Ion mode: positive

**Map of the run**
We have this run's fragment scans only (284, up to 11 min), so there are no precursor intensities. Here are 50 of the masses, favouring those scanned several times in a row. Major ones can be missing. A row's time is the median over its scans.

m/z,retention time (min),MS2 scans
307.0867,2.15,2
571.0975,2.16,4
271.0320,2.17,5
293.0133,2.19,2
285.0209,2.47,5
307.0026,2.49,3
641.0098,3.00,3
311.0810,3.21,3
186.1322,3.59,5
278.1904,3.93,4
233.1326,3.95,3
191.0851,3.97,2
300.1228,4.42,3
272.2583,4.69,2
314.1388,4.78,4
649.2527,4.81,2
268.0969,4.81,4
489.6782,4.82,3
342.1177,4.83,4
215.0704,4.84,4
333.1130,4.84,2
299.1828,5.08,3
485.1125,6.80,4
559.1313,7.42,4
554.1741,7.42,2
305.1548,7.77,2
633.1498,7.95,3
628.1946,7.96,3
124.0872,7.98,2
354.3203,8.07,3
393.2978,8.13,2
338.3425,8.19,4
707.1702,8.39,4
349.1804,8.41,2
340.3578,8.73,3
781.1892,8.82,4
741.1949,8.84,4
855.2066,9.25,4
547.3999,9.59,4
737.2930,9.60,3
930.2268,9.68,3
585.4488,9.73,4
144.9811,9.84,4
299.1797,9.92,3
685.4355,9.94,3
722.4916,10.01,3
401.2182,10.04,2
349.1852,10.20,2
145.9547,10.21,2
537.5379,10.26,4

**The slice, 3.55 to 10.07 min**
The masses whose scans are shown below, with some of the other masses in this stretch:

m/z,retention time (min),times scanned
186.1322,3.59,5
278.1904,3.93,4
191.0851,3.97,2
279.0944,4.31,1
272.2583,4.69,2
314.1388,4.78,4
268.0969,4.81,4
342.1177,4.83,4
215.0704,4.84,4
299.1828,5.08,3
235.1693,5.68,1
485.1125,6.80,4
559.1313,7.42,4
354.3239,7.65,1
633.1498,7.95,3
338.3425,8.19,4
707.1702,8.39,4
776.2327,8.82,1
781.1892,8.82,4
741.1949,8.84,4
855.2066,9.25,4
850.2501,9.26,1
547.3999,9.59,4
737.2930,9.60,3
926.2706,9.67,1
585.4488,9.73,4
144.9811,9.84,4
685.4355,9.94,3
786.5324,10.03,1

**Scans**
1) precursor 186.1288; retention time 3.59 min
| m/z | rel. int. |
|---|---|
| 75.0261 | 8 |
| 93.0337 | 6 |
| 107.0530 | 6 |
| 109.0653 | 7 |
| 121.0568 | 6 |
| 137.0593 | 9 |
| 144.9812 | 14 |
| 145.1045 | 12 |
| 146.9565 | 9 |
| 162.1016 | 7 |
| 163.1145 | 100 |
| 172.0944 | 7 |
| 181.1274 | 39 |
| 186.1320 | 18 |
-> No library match. No formula scored well.

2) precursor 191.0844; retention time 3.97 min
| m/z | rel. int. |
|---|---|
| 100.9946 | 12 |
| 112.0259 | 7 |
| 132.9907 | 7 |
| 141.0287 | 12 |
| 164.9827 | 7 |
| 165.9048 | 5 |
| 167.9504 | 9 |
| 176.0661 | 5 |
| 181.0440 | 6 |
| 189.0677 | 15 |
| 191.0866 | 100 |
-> Ion formula probably C15H11+. Possibly formed in the source.

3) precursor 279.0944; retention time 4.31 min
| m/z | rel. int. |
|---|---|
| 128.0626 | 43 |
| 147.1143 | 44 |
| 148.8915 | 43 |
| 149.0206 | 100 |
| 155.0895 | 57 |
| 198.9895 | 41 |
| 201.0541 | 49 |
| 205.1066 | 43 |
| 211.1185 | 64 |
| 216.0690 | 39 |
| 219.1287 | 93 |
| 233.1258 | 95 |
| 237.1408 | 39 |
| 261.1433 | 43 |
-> Ion formula probably C18H16OP+. This scan alone may not settle the call.

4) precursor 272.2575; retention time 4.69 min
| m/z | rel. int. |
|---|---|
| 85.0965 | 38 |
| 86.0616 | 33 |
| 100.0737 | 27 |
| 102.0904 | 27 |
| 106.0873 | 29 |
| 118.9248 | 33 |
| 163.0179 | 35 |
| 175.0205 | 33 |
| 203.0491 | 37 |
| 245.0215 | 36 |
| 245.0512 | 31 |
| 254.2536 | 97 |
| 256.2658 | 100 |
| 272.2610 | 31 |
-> Composition C16H34NO2+; not identified further. This scan alone may not settle the call. Some main peaks are unassigned, so the spectrum may be mixed.

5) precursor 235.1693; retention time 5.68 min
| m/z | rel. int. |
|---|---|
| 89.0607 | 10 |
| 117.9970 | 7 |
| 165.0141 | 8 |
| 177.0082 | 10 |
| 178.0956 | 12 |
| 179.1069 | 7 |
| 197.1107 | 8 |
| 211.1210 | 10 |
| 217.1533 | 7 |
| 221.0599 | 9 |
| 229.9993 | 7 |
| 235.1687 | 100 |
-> Ion formula probably C15H23O2+.

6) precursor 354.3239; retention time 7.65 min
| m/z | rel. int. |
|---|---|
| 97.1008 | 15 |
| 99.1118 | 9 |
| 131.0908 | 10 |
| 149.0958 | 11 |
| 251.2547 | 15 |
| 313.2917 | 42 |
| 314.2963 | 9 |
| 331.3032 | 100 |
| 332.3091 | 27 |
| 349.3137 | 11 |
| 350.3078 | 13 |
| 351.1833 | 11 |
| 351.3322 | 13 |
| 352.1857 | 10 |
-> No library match. No formula scored well. Low-mass fragments fit 149.0958 C10H13O+, 97.1008 C7H13+.

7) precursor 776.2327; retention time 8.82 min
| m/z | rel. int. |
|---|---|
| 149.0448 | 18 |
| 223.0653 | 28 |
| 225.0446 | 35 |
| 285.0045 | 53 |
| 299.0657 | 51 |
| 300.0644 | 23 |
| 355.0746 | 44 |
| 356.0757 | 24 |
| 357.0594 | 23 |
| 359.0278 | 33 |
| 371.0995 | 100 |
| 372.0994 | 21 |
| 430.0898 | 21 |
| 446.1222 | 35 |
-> Reads as siloxane background ion. This scan alone may not settle the call. (p = 0.93)

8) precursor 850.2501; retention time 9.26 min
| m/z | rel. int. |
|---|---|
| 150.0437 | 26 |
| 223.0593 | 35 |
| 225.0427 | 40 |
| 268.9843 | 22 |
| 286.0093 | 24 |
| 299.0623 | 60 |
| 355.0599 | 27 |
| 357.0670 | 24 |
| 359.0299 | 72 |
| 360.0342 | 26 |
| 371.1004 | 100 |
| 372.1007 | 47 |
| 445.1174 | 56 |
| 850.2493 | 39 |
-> Reads as siloxane background ion. This scan alone may not settle the call. (p = 0.93)

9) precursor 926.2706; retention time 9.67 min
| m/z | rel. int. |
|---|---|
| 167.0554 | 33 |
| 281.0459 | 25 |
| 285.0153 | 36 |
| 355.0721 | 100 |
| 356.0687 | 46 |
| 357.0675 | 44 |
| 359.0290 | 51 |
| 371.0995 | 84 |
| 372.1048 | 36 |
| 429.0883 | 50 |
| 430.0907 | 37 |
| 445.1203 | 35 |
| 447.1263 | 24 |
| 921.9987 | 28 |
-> Reads as siloxane background ion. (p = 0.95)

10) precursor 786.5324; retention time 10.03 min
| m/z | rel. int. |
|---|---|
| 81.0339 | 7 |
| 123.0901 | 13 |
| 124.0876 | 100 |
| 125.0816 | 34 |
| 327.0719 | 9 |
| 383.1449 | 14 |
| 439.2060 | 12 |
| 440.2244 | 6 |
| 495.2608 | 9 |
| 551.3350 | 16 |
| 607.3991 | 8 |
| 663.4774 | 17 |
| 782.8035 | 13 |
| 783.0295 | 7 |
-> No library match. No formula scored well. Low-mass fragments fit 125.0816 C5H9N4+, 81.0339 C5H5O+.

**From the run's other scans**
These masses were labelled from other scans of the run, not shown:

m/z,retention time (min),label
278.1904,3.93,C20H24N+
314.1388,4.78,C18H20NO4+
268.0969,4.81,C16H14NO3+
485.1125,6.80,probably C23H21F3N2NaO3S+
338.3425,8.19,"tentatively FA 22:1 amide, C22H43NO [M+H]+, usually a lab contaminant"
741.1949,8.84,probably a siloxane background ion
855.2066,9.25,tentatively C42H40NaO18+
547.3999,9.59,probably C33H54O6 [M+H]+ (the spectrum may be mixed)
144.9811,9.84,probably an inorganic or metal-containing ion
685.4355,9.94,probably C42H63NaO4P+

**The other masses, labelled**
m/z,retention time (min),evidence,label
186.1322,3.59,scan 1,unassigned
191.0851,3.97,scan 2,tentatively C15H11+
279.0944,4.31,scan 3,tentatively C18H16OP+
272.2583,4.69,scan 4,probably C16H34NO2+ (the spectrum may be mixed)
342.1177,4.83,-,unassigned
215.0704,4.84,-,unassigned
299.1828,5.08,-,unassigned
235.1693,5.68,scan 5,tentatively C15H23O2+
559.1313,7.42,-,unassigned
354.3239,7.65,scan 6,unassigned
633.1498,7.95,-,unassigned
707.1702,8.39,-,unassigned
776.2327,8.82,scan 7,probably a siloxane background ion
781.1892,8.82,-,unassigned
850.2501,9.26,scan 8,probably a siloxane background ion
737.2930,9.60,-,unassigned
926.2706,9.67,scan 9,probably a siloxane background ion
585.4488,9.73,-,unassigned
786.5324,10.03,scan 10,unassigned